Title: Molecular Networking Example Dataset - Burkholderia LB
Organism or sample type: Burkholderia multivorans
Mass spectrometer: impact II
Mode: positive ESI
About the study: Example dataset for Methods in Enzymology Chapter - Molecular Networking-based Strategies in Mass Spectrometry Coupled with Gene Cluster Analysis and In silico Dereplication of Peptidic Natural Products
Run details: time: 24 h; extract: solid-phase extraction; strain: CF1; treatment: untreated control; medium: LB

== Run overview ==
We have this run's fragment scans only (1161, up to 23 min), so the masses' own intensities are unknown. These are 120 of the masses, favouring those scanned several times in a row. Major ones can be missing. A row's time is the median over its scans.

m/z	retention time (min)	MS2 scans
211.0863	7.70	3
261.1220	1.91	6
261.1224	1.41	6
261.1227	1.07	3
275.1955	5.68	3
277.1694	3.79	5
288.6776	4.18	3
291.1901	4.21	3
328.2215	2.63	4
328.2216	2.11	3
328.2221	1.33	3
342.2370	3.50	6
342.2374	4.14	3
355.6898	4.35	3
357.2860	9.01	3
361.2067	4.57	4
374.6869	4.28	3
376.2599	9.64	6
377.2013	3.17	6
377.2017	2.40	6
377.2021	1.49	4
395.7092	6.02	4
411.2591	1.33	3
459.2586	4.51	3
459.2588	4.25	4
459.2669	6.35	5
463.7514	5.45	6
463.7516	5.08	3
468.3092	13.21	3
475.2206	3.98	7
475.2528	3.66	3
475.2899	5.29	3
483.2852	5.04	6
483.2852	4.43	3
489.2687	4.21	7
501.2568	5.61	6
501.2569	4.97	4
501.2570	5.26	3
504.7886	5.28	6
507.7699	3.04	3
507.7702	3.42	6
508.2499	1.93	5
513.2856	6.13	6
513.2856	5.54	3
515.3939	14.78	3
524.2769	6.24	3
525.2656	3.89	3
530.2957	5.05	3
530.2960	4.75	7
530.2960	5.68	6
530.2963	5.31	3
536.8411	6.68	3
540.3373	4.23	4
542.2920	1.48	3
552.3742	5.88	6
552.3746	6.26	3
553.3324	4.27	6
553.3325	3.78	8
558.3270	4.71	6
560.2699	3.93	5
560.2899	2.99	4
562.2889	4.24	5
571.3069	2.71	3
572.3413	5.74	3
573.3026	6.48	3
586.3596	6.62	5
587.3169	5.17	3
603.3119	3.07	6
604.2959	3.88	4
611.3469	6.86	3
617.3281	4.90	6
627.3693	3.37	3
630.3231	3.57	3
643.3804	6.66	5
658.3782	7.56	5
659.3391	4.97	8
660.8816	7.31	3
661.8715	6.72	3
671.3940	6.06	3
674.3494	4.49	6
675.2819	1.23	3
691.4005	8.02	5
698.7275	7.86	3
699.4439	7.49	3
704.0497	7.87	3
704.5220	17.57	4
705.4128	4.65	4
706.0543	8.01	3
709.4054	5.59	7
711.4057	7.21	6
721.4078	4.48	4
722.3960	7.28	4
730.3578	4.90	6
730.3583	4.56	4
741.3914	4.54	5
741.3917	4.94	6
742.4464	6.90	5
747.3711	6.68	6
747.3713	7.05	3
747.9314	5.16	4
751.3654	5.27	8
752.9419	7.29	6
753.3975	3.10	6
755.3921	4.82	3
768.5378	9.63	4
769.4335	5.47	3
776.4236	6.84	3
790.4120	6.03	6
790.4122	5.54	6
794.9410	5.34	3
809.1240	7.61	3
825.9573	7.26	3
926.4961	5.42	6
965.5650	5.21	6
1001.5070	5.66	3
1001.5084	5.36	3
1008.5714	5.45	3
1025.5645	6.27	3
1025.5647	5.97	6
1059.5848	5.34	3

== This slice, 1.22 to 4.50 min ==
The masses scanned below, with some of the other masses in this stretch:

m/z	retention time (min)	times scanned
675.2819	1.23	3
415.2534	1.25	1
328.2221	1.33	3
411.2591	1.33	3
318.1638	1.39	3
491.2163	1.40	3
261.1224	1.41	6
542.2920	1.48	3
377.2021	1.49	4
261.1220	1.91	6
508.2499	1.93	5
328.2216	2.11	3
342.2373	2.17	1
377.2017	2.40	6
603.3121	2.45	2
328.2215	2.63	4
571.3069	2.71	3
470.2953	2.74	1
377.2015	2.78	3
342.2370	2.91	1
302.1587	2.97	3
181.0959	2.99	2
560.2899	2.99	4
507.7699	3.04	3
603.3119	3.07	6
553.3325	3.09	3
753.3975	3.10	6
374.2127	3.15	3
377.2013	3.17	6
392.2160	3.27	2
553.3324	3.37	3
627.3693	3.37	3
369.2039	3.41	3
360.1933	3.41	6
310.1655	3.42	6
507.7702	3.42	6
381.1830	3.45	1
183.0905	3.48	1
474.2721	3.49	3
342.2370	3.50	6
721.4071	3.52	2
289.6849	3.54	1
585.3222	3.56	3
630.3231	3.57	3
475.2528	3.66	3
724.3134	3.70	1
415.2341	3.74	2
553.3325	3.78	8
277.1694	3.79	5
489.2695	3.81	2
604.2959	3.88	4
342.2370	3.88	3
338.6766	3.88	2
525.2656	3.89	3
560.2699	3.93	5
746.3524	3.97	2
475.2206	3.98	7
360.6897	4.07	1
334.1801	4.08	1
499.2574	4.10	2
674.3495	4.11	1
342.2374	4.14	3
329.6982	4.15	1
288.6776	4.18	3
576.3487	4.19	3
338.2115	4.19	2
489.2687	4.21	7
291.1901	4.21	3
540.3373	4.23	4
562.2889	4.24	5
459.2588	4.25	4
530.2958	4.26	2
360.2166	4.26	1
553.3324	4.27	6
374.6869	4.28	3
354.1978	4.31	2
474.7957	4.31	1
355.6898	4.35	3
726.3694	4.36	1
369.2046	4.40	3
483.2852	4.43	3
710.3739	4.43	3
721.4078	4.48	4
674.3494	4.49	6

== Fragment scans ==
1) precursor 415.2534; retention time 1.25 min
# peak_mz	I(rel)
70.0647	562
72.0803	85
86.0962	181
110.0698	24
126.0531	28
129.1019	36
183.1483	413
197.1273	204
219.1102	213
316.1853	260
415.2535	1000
Ion C19H35N4O6+, likely [M+H]+ of C19H34N4O6; structure open. Likely class: Polypeptides.
Peak assignments:
  m/z 70.0647 C4H8N+
  m/z 72.0803 C4H10N+
  m/z 86.0962 C5H12N+
  m/z 110.0698 C5H8N3+
  m/z 129.1019 C6H13N2O+
  m/z 197.1273 C10H17N2O2+
  m/z 316.1853 C14H26N3O5+
  m/z 415.2535 C19H35N4O6+ precursor
Structure candidates for C19H34N4O6 [M+H]+, most likely first:
  CC(C)CC(NC(=O)C1CCCN1C(=O)C(N)C(C)C)C(=O)NC(CO)C(=O)O (in silico): 0.08
  CCC(C)C(NC(=O)C1CCCN1C(=O)C(N)C(C)C)C(=O)NC(CO)C(=O)O (in silico): 0.06
  not listed: 0.86

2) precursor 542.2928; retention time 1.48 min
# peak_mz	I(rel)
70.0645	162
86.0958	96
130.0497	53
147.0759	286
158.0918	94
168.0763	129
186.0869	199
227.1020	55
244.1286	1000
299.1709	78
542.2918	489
Ion C23H40N7O8+, likely [M+H]+ of C23H39N7O8; structure open. Likely class: Polypeptides.
Peak assignments:
  m/z 70.0645 C4H8N+
  m/z 86.0958 C5H12N+
  m/z 130.0497 C5H8NO3+
  m/z 147.0759 C5H11N2O3+
  m/z 158.0918 C6H12N3O2+
  m/z 168.0763 C7H10N3O2+
  m/z 186.0869 C7H12N3O3+
  m/z 542.2918 C23H40N7O8+ precursor
Structure candidates for C23H39N7O8 [M+H]+, most likely first:
  CC(C)CC(NC(=O)CNC(=O)C(N)CCC(N)=O)C(=O)N1CCCC1C(=O)NC(CCC(N)=O)C(=O)O (in silico): 0.10
  CCC(C)C(NC(=O)CNC(=O)C(N)CCC(N)=O)C(=O)N1CCCC1C(=O)NC(CCC(N)=O)C(=O)O (in silico): 0.03
  not listed: 0.87

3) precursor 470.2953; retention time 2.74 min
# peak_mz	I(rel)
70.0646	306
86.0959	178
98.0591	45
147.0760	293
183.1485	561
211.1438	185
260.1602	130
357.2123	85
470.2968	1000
Ion C22H40N5O6+, likely [M+H]+ of C22H39N5O6; structure open. Likely class: Polypeptides.
Peak assignments:
  m/z 70.0646 C4H8N+
  m/z 86.0959 C5H12N+
  m/z 98.0591 C5H8NO+
  m/z 147.0760 C5H11N2O3+
  m/z 211.1438 C11H19N2O2+
  m/z 260.1602 C11H22N3O4+
  m/z 357.2123 C16H29N4O5+
  m/z 470.2968 C22H40N5O6+ precursor

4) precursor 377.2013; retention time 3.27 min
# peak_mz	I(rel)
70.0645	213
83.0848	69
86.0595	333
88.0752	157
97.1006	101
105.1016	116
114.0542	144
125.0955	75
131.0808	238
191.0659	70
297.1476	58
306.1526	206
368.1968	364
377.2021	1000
By mass alone: 105.1016 C4H13N2O+, 97.1006 C7H13+, 88.0752 C4H10NO+, 86.0595 C4H8NO+, 83.0848 C6H11+, 70.0645 C4H8N+. Often a marker: 70.0645 (proline immonium); isomers are possible.

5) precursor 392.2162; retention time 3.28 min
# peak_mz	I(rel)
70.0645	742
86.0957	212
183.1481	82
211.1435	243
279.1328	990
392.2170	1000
Tentatively Ile-Pro-Tyr, CCC(C)C(N)C(=O)N1CCCC1C(=O)NC(Cc1ccc(O)cc1)C(=O)O or a related isomer (C20H29N3O5, [M+H]+). Likely class: Carboxylic acids and derivatives.
Peak assignments:
  m/z 70.0645 C4H8N+
  m/z 86.0957 C5H12N+
  m/z 211.1435 C11H19N2O2+
  m/z 279.1328 C14H19N2O4+
  m/z 392.2170 C20H30N3O5+ precursor
Structure candidates for C20H29N3O5 [M+H]+, most likely first:
  Ile-Pro-Tyr, CCC(C)C(N)C(=O)N1CCCC1C(=O)NC(Cc1ccc(O)cc1)C(=O)O: 0.29
  Leu-Pro-Tyr, CC(C)CC(N)C(=O)N1CCCC1C(=O)NC(Cc1ccc(O)cc1)C(=O)O: 0.15
  not listed: 0.56

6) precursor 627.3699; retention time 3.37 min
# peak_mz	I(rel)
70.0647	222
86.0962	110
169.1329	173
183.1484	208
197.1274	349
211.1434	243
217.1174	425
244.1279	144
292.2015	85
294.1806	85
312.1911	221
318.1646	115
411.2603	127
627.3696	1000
Tentatively CCC(C)C(NC(=O)C1CCCN1C(=O)C(N)C(C)C)C(=O)NC(C(=O)N1CCCC1C(=O)NC(C(=O)O)C(C)O)C(C)O or a related isomer (C29H50N6O9, [M+H]+). Likely class: Polypeptides.
Peak assignments:
  m/z 70.0647 C4H8N+
  m/z 86.0962 C5H12N+
  m/z 169.1329 C9H17N2O+
  m/z 197.1274 C10H17N2O2+
  m/z 211.1434 C11H19N2O2+
  m/z 244.1279 C10H18N3O4+
  m/z 292.2015 C16H26N3O2+
  m/z 294.1806 C15H24N3O3+
  m/z 312.1911 C15H26N3O4+
  m/z 318.1646 C13H24N3O6+
  m/z 627.3696 C29H51N6O9+ precursor
Structure candidates for C29H50N6O9 [M+H]+, most likely first:
  CCC(C)C(NC(=O)C1CCCN1C(=O)C(N)C(C)C)C(=O)NC(C(=O)N1CCCC1C(=O)NC(C(=O)O)C(C)O)C(C)O: 0.12
  CC(C)CC(NC(=O)C1CCCN1C(=O)C(N)C(C)C)C(=O)NC(C(=O)N1CCCC1C(=O)NC(C(=O)O)C(C)O)C(C)O (in silico): 0.03
  not listed: 0.85

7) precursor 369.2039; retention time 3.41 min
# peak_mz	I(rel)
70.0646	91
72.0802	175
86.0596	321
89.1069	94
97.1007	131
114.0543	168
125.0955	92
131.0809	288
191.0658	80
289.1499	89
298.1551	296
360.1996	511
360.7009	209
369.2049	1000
By mass alone: 97.1007 C7H13+, 89.1069 C4H13N2+, 86.0596 C4H8NO+, 72.0802 C4H10N+, 70.0646 C4H8N+. Often a marker: 70.0646 (proline immonium); isomers are possible.

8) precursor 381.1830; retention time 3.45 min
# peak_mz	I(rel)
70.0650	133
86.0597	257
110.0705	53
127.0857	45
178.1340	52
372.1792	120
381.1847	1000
By mass alone: 86.0597 C4H8NO+, 70.0650 C4H8N+. Often a marker: 70.0650 (proline immonium); isomers are possible.

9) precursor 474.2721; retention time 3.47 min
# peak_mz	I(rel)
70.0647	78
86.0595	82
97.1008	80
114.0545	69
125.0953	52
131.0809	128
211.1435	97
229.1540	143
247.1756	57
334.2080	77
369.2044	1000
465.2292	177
By mass alone: 97.1008 C7H13+, 86.0595 C4H8NO+, 70.0647 C4H8N+.

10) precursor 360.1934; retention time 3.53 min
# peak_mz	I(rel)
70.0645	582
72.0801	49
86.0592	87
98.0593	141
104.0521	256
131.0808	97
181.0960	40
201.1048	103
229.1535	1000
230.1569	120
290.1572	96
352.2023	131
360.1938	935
Ion C16H30N3O4S+, likely [M+H]+ of C16H29N3O4S; structure open.
Peak assignments:
  m/z 70.0645 C4H8N+
  m/z 72.0801 C4H10N+
  m/z 86.0592 C4H8NO+
  m/z 98.0593 C5H8NO+
  m/z 104.0521 C4H10NS+
  m/z 131.0808 C5H11N2O2+
  m/z 181.0960 C9H13N2O2+
  m/z 201.1048 C9H17N2OS+
  m/z 229.1535 C11H21N2O3+
  m/z 360.1938 C16H30N3O4S+ precursor
Structure candidates for C16H29N3O4S [M+H]+, most likely first:
  Met-Pro-Ile, CCC(C)C(NC(=O)C1CCCN1C(=O)C(N)CCSC)C(=O)O: 0.17
  Met-Pro-Leu, CSCCC(N)C(=O)N1CCCC1C(=O)NC(CC(C)C)C(=O)O: 0.08
  not listed: 0.75

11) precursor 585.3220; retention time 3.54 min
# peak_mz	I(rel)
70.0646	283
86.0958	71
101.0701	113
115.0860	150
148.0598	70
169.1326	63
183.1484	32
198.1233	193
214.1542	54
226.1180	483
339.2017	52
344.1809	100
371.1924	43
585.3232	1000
Tentatively CC(C)CC(NC(=O)C(CCC(N)=O)NC(=O)C1CCCN1C(=O)C(N)C(C)C)C(=O)NC(CCC(=O)O)C(=O)O or a related isomer (C26H44N6O9, [M+H]+). Likely class: Polypeptides.
Peak assignments:
  m/z 70.0646 C4H8N+
  m/z 86.0958 C5H12N+
  m/z 101.0701 C4H9N2O+
  m/z 115.0860 C5H11N2O+
  m/z 148.0598 C5H10NO4+
  m/z 169.1326 C9H17N2O+
  m/z 198.1233 C9H16N3O2+
  m/z 214.1542 C10H20N3O2+
  m/z 226.1180 C10H16N3O3+
  m/z 344.1809 C15H26N3O6+
  m/z 371.1924 C16H27N4O6+
  m/z 585.3232 C26H45N6O9+ precursor
Structure candidates for C26H44N6O9 [M+H]+, most likely first:
  CC(C)CC(NC(=O)C(CCC(N)=O)NC(=O)C1CCCN1C(=O)C(N)C(C)C)C(=O)NC(CCC(=O)O)C(=O)O: 0.11
  not listed: 0.89

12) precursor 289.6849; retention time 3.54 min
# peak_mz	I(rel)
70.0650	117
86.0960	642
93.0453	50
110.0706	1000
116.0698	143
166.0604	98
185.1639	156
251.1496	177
By mass alone: 86.0960 C5H12N+, 70.0650 C4H8N+. Often a marker: 86.0960 (leucine or isoleucine immonium); isomers are possible.

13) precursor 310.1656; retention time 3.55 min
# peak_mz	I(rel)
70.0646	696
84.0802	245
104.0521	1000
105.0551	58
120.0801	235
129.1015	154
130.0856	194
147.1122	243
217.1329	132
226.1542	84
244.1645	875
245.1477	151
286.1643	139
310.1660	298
By mass alone: 84.0802 C5H10N+, 70.0646 C4H8N+. Often a marker: 84.0802 (lysine or pipecolate immonium), 70.0646 (proline immonium); isomers are possible.

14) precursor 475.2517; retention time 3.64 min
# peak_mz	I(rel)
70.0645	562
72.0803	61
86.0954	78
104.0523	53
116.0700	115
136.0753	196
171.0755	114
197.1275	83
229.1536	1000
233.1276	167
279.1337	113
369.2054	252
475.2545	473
Ion C24H35N4O6+, likely [M+H]+ of C24H34N4O6; structure open. Likely class: Polypeptides.
Peak assignments:
  m/z 70.0645 C4H8N+
  m/z 72.0803 C4H10N+
  m/z 86.0954 C5H12N+
  m/z 116.0700 C5H10NO2+
  m/z 136.0753 C8H10NO+
  m/z 171.0755 C7H11N2O3+
  m/z 197.1275 C10H17N2O2+
  m/z 229.1536 C11H21N2O3+
  m/z 233.1276 C13H17N2O2+
  m/z 279.1337 C14H19N2O4+
  m/z 475.2545 C24H35N4O6+ precursor
Structure candidates for C24H34N4O6 [M+H]+, most likely first:
  CC(C)C(N)C(=O)N1CCCC1C(=O)NC(Cc1ccc(O)cc1)C(=O)N1CCCC1C(=O)O (in silico): 0.19
  not listed: 0.81

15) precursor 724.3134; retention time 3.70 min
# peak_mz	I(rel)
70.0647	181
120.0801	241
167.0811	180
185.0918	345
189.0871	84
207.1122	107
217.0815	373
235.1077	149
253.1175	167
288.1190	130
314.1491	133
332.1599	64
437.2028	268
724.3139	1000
Ion C31H46N7O13+, likely [M+H]+ of C31H45N7O13; structure open.
Peak assignments:
  m/z 70.0647 C4H8N+
  m/z 120.0801 C8H10N+
  m/z 167.0811 C8H11N2O2+
  m/z 185.0918 C8H13N2O3+
  m/z 207.1122 C11H15N2O2+
  m/z 235.1077 C12H15N2O3+
  m/z 314.1491 C17H20N3O3+
  m/z 724.3139 C31H46N7O13+ precursor

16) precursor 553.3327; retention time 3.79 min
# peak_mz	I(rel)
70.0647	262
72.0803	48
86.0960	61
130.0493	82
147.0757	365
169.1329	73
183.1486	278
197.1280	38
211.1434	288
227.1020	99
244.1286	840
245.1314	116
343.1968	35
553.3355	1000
Tentatively CC(C)CC(N)C(=O)N1CCCC1C(=O)NC(C(=O)N1CCCC1C(=O)NC(CCC(N)=O)C(=O)O)C(C)C or a related isomer (C26H44N6O7, [M+H]+).
Peak assignments:
  m/z 70.0647 C4H8N+
  m/z 72.0803 C4H10N+
  m/z 86.0960 C5H12N+
  m/z 130.0493 C5H8NO3+
  m/z 147.0757 C5H11N2O3+
  m/z 169.1329 C9H17N2O+
  m/z 197.1280 C10H17N2O2+
  m/z 211.1434 C11H19N2O2+
  m/z 244.1286 C10H18N3O4+
  m/z 343.1968 C15H27N4O5+
  m/z 553.3355 C26H45N6O7+ precursor

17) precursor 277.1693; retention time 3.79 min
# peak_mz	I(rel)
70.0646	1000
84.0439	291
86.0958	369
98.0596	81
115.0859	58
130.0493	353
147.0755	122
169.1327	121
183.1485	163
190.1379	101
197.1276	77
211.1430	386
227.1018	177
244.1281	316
By mass alone: 115.0859 C5H11N2O+, 86.0958 C5H12N+, 70.0646 C4H8N+. Often a marker: 86.0958 (leucine or isoleucine immonium), 70.0646 (proline immonium); isomers are possible.

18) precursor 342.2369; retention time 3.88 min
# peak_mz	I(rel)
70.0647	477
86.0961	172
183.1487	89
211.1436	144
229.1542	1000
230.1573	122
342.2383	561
Ion C17H32N3O4+, likely [M+H]+ of C17H31N3O4; structure open.
Peak assignments:
  m/z 70.0647 C4H8N+
  m/z 86.0961 C5H12N+
  m/z 211.1436 C11H19N2O2+
  m/z 229.1542 C11H21N2O3+
  m/z 342.2383 C17H32N3O4+ precursor
Structure candidates for C17H31N3O4 [M+H]+, most likely first:
  diprotin A, CCC(C)C(N)C(=O)N1CCCC1C(=O)NC(C(=O)O)C(C)CC: 0.19
  Leu-Pro-Ile, CCC(C)C(NC(=O)C1CCCN1C(=O)C(N)CC(C)C)C(=O)O: 0.05
  Ile-Pro-Leu, CCC(C)C(N)C(=O)N1CCCC1C(=O)NC(CC(C)C)C(=O)O: 0.04
  not listed: 0.72

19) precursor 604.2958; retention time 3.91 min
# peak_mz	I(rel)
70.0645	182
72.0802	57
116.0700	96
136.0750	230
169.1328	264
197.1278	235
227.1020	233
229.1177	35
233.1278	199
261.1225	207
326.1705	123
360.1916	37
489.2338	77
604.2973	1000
[M+H]+ of C29H41N5O9; probably beta-casochemotide-1, CC(C)C(NC(=O)C1CCCN1C(=O)C(N)Cc1ccc(O)cc1)C(=O)NC(CCC(=O)O)C(=O)N1CCCC1C(=O)O or a near isomer. Likely class: Polypeptides.
Peak assignments:
  m/z 70.0645 C4H8N+
  m/z 72.0802 C4H10N+
  m/z 116.0700 C5H10NO2+
  m/z 136.0750 C8H10NO+
  m/z 169.1328 C9H17N2O+
  m/z 197.1278 C10H17N2O2+
  m/z 227.1020 C10H15N2O4+
  m/z 229.1177 C10H17N2O4+
  m/z 233.1278 C13H17N2O2+
  m/z 261.1225 C14H17N2O3+
  m/z 326.1705 C15H24N3O5+
  m/z 489.2338 C24H33N4O7+
  m/z 604.2973 C29H42N5O9+ precursor

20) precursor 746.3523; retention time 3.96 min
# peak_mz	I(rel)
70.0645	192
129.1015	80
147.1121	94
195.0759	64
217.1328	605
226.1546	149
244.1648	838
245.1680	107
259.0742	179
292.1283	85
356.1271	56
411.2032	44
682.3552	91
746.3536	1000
Ion C35H52N7O9S+, likely [M+H]+ of C35H51N7O9S; structure open. Likely class: Polypeptides.
Peak assignments:
  m/z 70.0645 C4H8N+
  m/z 129.1015 C6H13N2O+
  m/z 147.1121 C6H15N2O2+
  m/z 195.0759 C9H11N2O3+
  m/z 217.1328 C13H17N2O+
  m/z 226.1546 C11H20N3O2+
  m/z 244.1648 C11H22N3O3+
  m/z 746.3536 C35H52N7O9S+ precursor
Structure candidates for C35H51N7O9S [M+H]+, most likely first:
  CS(=O)CCC(NC(=O)C1CCC(=O)N1)C(=O)N1CCCC1C(=O)NC(Cc1ccccc1)C(=O)N1CCCC1C(=O)NC(CCCCN)C(=O)O (in silico): 0.20
  not listed: 0.80

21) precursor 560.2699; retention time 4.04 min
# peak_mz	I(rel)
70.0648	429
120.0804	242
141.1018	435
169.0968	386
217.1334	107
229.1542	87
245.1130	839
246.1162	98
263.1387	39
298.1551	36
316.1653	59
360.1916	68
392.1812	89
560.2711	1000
[M+H]+ of C27H37N5O8; probably CC(N)C(=O)N1CCCC1C(=O)NC(Cc1ccccc1)C(=O)N1CCCC1C(=O)NC(CCC(=O)O)C(=O)O or a near isomer. Likely class: Polypeptides.
Peak assignments:
  m/z 70.0648 C4H8N+
  m/z 120.0804 C8H10N+
  m/z 141.1018 C7H13N2O+
  m/z 169.0968 C8H13N2O2+
  m/z 217.1334 C13H17N2O+
  m/z 229.1542 C11H21N2O3+
  m/z 245.1130 C10H17N2O5+
  m/z 263.1387 C14H19N2O3+
  m/z 298.1551 C17H20N3O2+
  m/z 316.1653 C17H22N3O3+
  m/z 560.2711 C27H38N5O8+ precursor

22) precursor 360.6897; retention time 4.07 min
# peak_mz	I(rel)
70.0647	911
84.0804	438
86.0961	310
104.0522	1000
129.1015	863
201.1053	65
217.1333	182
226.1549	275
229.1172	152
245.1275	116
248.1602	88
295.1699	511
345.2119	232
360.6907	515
By mass alone: 86.0961 C5H12N+, 84.0804 C5H10N+, 70.0647 C4H8N+. Often a marker: 86.0961 (leucine or isoleucine immonium), 84.0804 (lysine or pipecolate immonium), 70.0647 (proline immonium); isomers are possible.

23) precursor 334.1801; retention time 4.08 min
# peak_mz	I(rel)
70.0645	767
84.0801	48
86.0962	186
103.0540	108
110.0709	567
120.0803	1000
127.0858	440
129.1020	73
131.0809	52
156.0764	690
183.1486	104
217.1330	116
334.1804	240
By mass alone: 103.0540 C8H7+, 86.0962 C5H12N+, 70.0645 C4H8N+. Often a marker: 86.0962 (leucine or isoleucine immonium), 70.0645 (proline immonium); isomers are possible.

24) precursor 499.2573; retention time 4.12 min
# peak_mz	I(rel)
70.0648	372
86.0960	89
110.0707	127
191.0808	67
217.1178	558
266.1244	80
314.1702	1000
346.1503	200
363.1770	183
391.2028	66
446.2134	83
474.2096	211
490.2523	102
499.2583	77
By mass alone: 86.0960 C5H12N+, 70.0648 C4H8N+. Often a marker: 70.0648 (proline immonium); isomers are possible.

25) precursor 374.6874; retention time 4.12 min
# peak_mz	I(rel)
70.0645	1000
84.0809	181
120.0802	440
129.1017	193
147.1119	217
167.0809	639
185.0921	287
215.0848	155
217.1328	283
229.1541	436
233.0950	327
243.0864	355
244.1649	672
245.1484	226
By mass alone: 84.0809 C5H10N+, 70.0645 C4H8N+. Often a marker: 84.0809 (lysine or pipecolate immonium), 70.0645 (proline immonium); isomers are possible.

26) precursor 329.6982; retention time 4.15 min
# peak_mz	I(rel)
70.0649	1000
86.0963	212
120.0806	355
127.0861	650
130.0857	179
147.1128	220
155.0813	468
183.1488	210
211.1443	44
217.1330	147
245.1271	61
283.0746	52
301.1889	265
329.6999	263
By mass alone: 120.0806 C8H10N+, 86.0963 C5H12N+, 70.0649 C4H8N+. Often a marker: 120.0806 (phenylalanine immonium), 86.0963 (leucine or isoleucine immonium), 70.0649 (proline immonium); isomers are possible.

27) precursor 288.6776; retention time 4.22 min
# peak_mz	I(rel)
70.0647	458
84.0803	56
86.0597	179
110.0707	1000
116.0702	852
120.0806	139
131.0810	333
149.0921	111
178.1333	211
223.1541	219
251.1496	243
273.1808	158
By mass alone: 86.0597 C4H8NO+, 84.0803 C5H10N+, 70.0647 C4H8N+. Often a marker: 70.0647 (proline immonium); isomers are possible.

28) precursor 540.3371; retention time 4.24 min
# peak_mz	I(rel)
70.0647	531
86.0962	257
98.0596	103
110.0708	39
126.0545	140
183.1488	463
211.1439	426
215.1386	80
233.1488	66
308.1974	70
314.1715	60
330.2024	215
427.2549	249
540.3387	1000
Tentatively CCC(C)C(N)C(=O)N1CCCC1C(=O)N1CCCC1C(=O)NC(CC(C)C)C(=O)NC(C(=O)O)C(C)O or a related isomer (C26H45N5O7, [M+H]+). Likely class: Polypeptides.
Peak assignments:
  m/z 70.0647 C4H8N+
  m/z 86.0962 C5H12N+
  m/z 98.0596 C5H8NO+
  m/z 110.0708 C5H8N3+
  m/z 126.0545 C6H8NO2+
  m/z 211.1439 C11H19N2O2+
  m/z 215.1386 C10H19N2O3+
  m/z 233.1488 C10H21N2O4+
  m/z 308.1974 C16H26N3O3+
  m/z 314.1715 C14H24N3O5+
  m/z 540.3387 C26H46N5O7+ precursor
Structure candidates for C26H45N5O7 [M+H]+, most likely first:
  CCC(C)C(N)C(=O)N1CCCC1C(=O)N1CCCC1C(=O)NC(CC(C)C)C(=O)NC(C(=O)O)C(C)O: 0.28
  CCC(C)C(N)C(=O)N1CCCC1C(=O)N1CCCC1C(=O)NC(C(=O)NC(C(=O)O)C(C)O)C(C)CC (in silico): 0.03
  CC(C)CC(N)C(=O)N1CCCC1C(=O)N1CCCC1C(=O)NC(CC(C)C)C(=O)NC(C(=O)O)C(C)O (in silico): 0.03
  not listed: 0.66

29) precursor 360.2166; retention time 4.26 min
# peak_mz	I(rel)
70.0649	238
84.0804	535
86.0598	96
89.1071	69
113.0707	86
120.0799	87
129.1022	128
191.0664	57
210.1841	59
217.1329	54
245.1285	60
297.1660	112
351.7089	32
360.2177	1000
By mass alone: 113.0707 C5H9N2O+, 89.1071 C4H13N2+, 86.0598 C4H8NO+, 84.0804 C5H10N+, 70.0649 C4H8N+. Often a marker: 84.0804 (lysine or pipecolate immonium), 70.0649 (proline immonium); isomers are possible.

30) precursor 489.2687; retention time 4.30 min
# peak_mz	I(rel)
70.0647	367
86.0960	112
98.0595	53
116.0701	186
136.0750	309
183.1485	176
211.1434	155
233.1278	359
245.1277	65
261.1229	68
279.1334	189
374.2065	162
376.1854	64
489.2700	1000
Tentatively CC(C)CC(N)C(=O)N1CCCC1C(=O)NC(Cc1ccc(O)cc1)C(=O)N1CCCC1C(=O)O or a related isomer (C25H36N4O6, [M+H]+). Likely class: Polypeptides.
Peak assignments:
  m/z 70.0647 C4H8N+
  m/z 86.0960 C5H12N+
  m/z 98.0595 C5H8NO+
  m/z 116.0701 C5H10NO2+
  m/z 136.0750 C8H10NO+
  m/z 211.1434 C11H19N2O2+
  m/z 233.1278 C13H17N2O2+
  m/z 245.1277 C14H17N2O2+
  m/z 261.1229 C14H17N2O3+
  m/z 279.1334 C14H19N2O4+
  m/z 374.2065 C20H28N3O4+
  m/z 376.1854 C19H26N3O5+
  m/z 489.2700 C25H37N4O6+ precursor

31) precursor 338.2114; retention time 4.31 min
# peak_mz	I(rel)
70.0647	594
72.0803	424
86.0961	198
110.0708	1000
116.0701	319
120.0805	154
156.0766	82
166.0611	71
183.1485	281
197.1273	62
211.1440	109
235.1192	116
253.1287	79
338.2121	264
By mass alone: 120.0805 C8H10N+, 116.0701 C5H10NO2+, 86.0961 C5H12N+, 72.0803 C4H10N+, 70.0647 C4H8N+. Often a marker: 120.0805 (phenylalanine immonium), 86.0961 (leucine or isoleucine immonium), 70.0647 (proline immonium); isomers are possible.

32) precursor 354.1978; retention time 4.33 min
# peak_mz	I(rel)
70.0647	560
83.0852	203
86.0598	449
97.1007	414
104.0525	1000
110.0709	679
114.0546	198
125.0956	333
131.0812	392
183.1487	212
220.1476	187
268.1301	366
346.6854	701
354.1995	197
By mass alone: 114.0546 C5H8NO2+, 97.1007 C7H13+, 86.0598 C4H8NO+, 83.0852 C6H11+, 70.0647 C4H8N+. Often a marker: 70.0647 (proline immonium); isomers are possible.

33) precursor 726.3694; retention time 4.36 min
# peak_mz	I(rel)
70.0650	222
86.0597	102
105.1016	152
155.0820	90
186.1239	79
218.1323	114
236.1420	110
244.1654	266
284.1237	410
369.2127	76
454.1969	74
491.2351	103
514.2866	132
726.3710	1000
By mass alone: 105.1016 C4H13N2O+, 86.0597 C4H8NO+, 70.0650 C4H8N+. Often a marker: 70.0650 (proline immonium); isomers are possible.

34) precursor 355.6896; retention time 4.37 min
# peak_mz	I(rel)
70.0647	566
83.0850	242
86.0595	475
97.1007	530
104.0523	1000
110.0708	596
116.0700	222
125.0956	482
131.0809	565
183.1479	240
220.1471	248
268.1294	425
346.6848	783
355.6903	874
By mass alone: 116.0700 C5H10NO2+, 97.1007 C7H13+, 86.0595 C4H8NO+, 83.0850 C6H11+, 70.0647 C4H8N+. Often a marker: 70.0647 (proline immonium); isomers are possible.

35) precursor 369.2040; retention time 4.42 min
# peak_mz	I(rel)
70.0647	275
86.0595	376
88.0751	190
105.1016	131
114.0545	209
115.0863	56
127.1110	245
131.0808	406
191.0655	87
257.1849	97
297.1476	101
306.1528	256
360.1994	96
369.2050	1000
By mass alone: 115.0863 C5H11N2O+, 105.1016 C4H13N2O+, 88.0751 C4H10NO+, 86.0595 C4H8NO+, 70.0647 C4H8N+. Often a marker: 70.0647 (proline immonium); isomers are possible.

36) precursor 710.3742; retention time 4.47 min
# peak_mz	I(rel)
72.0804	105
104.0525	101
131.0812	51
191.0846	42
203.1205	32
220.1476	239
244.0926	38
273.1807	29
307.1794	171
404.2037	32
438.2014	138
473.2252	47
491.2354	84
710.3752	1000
Ion C29H56N7O11S+, likely [M+H]+ of C29H55N7O11S; structure open.
Peak assignments:
  m/z 72.0804 C4H10N+
  m/z 104.0525 C4H10NS+
  m/z 131.0812 C5H11N2O2+
  m/z 203.1205 C9H19N2OS+
  m/z 220.1476 C9H22N3OS+
  m/z 438.2014 C16H32N5O7S+
  m/z 710.3752 C29H56N7O11S+ precursor

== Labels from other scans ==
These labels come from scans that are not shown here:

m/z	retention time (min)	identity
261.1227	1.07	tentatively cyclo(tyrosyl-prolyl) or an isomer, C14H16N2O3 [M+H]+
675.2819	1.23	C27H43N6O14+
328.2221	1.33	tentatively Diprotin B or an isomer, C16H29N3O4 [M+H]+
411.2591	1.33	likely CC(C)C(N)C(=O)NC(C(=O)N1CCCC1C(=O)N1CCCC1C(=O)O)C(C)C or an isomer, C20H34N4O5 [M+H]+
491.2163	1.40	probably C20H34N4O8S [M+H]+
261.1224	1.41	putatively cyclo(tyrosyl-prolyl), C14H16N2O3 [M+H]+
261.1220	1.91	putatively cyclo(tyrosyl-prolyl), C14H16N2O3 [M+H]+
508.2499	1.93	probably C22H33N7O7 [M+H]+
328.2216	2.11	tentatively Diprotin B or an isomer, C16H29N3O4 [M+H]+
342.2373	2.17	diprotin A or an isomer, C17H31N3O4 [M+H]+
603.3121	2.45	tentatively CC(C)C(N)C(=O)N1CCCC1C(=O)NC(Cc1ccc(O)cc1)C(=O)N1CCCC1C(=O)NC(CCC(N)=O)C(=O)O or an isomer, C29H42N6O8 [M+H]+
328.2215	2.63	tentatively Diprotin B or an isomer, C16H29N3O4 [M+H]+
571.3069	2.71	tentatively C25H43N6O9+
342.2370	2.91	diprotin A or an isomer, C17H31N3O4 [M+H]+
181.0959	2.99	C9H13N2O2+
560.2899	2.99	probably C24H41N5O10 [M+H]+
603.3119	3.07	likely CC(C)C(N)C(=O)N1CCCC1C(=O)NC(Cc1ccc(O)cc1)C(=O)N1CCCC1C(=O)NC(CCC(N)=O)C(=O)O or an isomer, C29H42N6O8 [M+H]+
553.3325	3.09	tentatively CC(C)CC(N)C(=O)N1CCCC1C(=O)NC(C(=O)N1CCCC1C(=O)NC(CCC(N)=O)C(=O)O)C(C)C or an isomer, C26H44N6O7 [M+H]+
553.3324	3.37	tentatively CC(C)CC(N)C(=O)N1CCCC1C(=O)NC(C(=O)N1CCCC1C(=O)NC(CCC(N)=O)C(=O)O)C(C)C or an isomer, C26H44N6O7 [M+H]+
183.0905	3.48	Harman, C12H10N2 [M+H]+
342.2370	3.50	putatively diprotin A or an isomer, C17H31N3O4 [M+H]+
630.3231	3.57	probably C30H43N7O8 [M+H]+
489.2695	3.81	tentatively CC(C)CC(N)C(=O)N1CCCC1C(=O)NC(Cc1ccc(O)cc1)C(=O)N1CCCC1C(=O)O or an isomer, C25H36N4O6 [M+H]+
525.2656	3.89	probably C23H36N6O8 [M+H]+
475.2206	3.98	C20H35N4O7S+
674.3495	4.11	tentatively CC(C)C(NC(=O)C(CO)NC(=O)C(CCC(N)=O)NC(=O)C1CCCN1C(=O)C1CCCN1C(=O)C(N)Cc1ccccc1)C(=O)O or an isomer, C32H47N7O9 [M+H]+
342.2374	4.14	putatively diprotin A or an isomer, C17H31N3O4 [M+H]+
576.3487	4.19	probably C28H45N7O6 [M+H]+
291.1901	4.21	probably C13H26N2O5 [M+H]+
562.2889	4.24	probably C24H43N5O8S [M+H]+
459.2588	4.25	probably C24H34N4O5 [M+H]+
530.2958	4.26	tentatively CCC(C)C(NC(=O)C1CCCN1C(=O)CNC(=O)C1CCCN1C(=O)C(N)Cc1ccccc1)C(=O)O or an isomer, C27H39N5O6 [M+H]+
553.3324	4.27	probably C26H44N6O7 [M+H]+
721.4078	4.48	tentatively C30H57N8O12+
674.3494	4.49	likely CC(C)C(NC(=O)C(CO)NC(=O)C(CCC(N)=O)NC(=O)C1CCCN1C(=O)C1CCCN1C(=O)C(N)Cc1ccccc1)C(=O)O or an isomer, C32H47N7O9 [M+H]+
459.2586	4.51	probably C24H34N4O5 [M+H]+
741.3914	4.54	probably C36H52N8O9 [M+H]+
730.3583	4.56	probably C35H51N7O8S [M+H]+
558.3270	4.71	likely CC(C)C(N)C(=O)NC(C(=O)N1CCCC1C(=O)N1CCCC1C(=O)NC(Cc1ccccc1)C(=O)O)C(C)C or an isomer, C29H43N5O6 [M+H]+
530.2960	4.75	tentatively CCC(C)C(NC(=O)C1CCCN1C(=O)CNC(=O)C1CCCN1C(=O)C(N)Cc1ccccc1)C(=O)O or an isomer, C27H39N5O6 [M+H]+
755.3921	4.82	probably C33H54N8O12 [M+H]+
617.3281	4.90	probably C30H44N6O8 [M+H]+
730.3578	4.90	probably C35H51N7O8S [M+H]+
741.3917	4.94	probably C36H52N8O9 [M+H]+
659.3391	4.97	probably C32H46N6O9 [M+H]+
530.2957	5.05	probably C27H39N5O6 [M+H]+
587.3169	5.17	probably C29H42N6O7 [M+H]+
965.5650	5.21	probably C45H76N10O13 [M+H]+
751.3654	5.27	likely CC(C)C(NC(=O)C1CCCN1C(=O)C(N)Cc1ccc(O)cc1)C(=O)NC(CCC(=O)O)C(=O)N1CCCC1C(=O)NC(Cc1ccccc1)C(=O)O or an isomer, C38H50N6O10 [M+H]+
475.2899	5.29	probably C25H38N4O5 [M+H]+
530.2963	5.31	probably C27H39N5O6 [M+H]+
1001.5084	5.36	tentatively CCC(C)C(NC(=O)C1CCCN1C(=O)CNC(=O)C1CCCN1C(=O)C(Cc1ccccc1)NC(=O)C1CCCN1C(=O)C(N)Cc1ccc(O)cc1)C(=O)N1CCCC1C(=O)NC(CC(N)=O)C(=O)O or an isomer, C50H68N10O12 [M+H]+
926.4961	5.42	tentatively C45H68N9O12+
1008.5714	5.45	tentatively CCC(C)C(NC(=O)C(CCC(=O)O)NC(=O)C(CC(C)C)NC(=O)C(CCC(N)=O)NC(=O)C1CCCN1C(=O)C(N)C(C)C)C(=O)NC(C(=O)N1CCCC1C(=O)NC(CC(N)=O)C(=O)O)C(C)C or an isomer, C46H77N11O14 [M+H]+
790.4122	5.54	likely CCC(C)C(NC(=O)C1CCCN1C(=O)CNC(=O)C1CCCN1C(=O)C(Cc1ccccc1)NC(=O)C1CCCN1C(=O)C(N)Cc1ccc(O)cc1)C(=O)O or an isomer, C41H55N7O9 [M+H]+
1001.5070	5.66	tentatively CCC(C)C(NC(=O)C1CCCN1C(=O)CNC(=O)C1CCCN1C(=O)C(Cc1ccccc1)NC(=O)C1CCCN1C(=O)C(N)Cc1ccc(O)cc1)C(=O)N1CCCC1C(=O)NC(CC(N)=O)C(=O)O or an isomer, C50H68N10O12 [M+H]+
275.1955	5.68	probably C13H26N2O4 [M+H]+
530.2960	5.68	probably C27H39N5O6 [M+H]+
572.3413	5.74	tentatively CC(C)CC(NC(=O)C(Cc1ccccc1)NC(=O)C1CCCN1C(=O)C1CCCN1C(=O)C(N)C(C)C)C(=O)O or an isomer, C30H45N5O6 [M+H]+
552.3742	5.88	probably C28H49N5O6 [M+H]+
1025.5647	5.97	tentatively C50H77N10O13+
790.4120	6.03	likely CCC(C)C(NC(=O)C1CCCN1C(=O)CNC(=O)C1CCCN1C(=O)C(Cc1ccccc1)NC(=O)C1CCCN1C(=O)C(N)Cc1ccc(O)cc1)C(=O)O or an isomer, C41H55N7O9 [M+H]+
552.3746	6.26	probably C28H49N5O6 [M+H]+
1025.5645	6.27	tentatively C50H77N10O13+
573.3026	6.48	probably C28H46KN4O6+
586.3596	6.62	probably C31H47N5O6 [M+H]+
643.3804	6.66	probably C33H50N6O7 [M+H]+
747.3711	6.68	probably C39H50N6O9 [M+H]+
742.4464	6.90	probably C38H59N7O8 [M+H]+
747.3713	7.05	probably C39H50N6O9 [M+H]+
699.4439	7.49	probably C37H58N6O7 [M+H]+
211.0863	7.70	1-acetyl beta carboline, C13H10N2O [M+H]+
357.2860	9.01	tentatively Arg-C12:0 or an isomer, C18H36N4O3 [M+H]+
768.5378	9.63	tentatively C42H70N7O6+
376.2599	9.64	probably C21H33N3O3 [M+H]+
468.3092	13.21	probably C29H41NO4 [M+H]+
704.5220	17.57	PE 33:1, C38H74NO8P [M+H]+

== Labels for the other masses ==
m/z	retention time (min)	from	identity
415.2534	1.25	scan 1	probably C19H34N4O6 [M+H]+
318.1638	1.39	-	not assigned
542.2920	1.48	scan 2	probably C23H39N7O8 [M+H]+
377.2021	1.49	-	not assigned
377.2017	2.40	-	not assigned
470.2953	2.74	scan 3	probably C22H39N5O6 [M+H]+
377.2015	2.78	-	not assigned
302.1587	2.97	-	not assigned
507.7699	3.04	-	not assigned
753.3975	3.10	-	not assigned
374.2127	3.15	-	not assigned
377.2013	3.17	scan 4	not assigned
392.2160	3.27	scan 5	tentatively Ile-Pro-Tyr or an isomer, C20H29N3O5 [M+H]+
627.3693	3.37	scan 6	tentatively CCC(C)C(NC(=O)C1CCCN1C(=O)C(N)C(C)C)C(=O)NC(C(=O)N1CCCC1C(=O)NC(C(=O)O)C(C)O)C(C)O or an isomer, C29H50N6O9 [M+H]+
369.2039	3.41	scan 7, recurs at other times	not assigned (perhaps background, or a peak's tail)
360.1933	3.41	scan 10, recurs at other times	probably C16H29N3O4S [M+H]+ (perhaps background, or a peak's tail)
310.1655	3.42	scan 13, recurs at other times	not assigned (perhaps background, or a peak's tail)
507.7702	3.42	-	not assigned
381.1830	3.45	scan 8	not assigned
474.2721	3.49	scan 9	not assigned
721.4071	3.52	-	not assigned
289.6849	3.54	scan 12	not assigned
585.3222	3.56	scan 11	tentatively CC(C)CC(NC(=O)C(CCC(N)=O)NC(=O)C1CCCN1C(=O)C(N)C(C)C)C(=O)NC(CCC(=O)O)C(=O)O or an isomer, C26H44N6O9 [M+H]+
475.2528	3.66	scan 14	probably C24H34N4O6 [M+H]+
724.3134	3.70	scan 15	probably C31H45N7O13 [M+H]+
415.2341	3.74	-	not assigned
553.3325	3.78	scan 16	tentatively CC(C)CC(N)C(=O)N1CCCC1C(=O)NC(C(=O)N1CCCC1C(=O)NC(CCC(N)=O)C(=O)O)C(C)C or an isomer, C26H44N6O7 [M+H]+
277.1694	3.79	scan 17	not assigned
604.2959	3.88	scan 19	likely beta-casochemotide-1 or an isomer, C29H41N5O9 [M+H]+
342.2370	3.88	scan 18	probably C17H31N3O4 [M+H]+
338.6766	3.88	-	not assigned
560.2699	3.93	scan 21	likely CC(N)C(=O)N1CCCC1C(=O)NC(Cc1ccccc1)C(=O)N1CCCC1C(=O)NC(CCC(=O)O)C(=O)O or an isomer, C27H37N5O8 [M+H]+
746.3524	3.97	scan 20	probably C35H51N7O9S [M+H]+
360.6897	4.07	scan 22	not assigned
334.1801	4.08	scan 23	not assigned
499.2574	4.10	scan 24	not assigned
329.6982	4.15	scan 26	not assigned
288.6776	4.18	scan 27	not assigned
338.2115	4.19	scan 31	not assigned
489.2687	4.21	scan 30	tentatively CC(C)CC(N)C(=O)N1CCCC1C(=O)NC(Cc1ccc(O)cc1)C(=O)N1CCCC1C(=O)O or an isomer, C25H36N4O6 [M+H]+
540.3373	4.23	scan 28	tentatively CCC(C)C(N)C(=O)N1CCCC1C(=O)N1CCCC1C(=O)NC(CC(C)C)C(=O)NC(C(=O)O)C(C)O or an isomer, C26H45N5O7 [M+H]+
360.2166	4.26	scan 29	not assigned
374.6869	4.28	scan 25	not assigned
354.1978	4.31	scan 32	not assigned
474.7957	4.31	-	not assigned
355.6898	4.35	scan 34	not assigned
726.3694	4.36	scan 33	not assigned
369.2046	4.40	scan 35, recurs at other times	not assigned (perhaps background, or a peak's tail)
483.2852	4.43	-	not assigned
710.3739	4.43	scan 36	probably C29H55N7O11S [M+H]+
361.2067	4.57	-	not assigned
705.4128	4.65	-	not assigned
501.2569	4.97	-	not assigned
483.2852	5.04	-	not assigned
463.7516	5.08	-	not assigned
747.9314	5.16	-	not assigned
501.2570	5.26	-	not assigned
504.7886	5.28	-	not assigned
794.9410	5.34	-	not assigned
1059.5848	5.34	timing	probably [2M+H]+ of the molecule that gives 530.2963 (C27H39N5O6)
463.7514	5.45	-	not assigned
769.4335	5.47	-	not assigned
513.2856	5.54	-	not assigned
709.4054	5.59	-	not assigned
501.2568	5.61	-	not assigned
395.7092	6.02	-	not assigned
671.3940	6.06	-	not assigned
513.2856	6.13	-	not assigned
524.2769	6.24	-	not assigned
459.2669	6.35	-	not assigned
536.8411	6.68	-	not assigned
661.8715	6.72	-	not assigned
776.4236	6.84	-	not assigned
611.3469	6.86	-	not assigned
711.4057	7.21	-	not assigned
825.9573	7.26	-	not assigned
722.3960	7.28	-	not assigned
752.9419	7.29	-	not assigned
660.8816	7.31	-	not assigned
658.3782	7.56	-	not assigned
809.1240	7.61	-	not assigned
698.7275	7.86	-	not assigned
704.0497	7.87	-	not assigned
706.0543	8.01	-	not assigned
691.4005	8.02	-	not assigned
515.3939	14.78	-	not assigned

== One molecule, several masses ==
- At 5.31 min, 2 masses probably come from one molecule, C27H39N5O6: 530.2963 [M+H]+ and 1059.5848 [2M+H]+.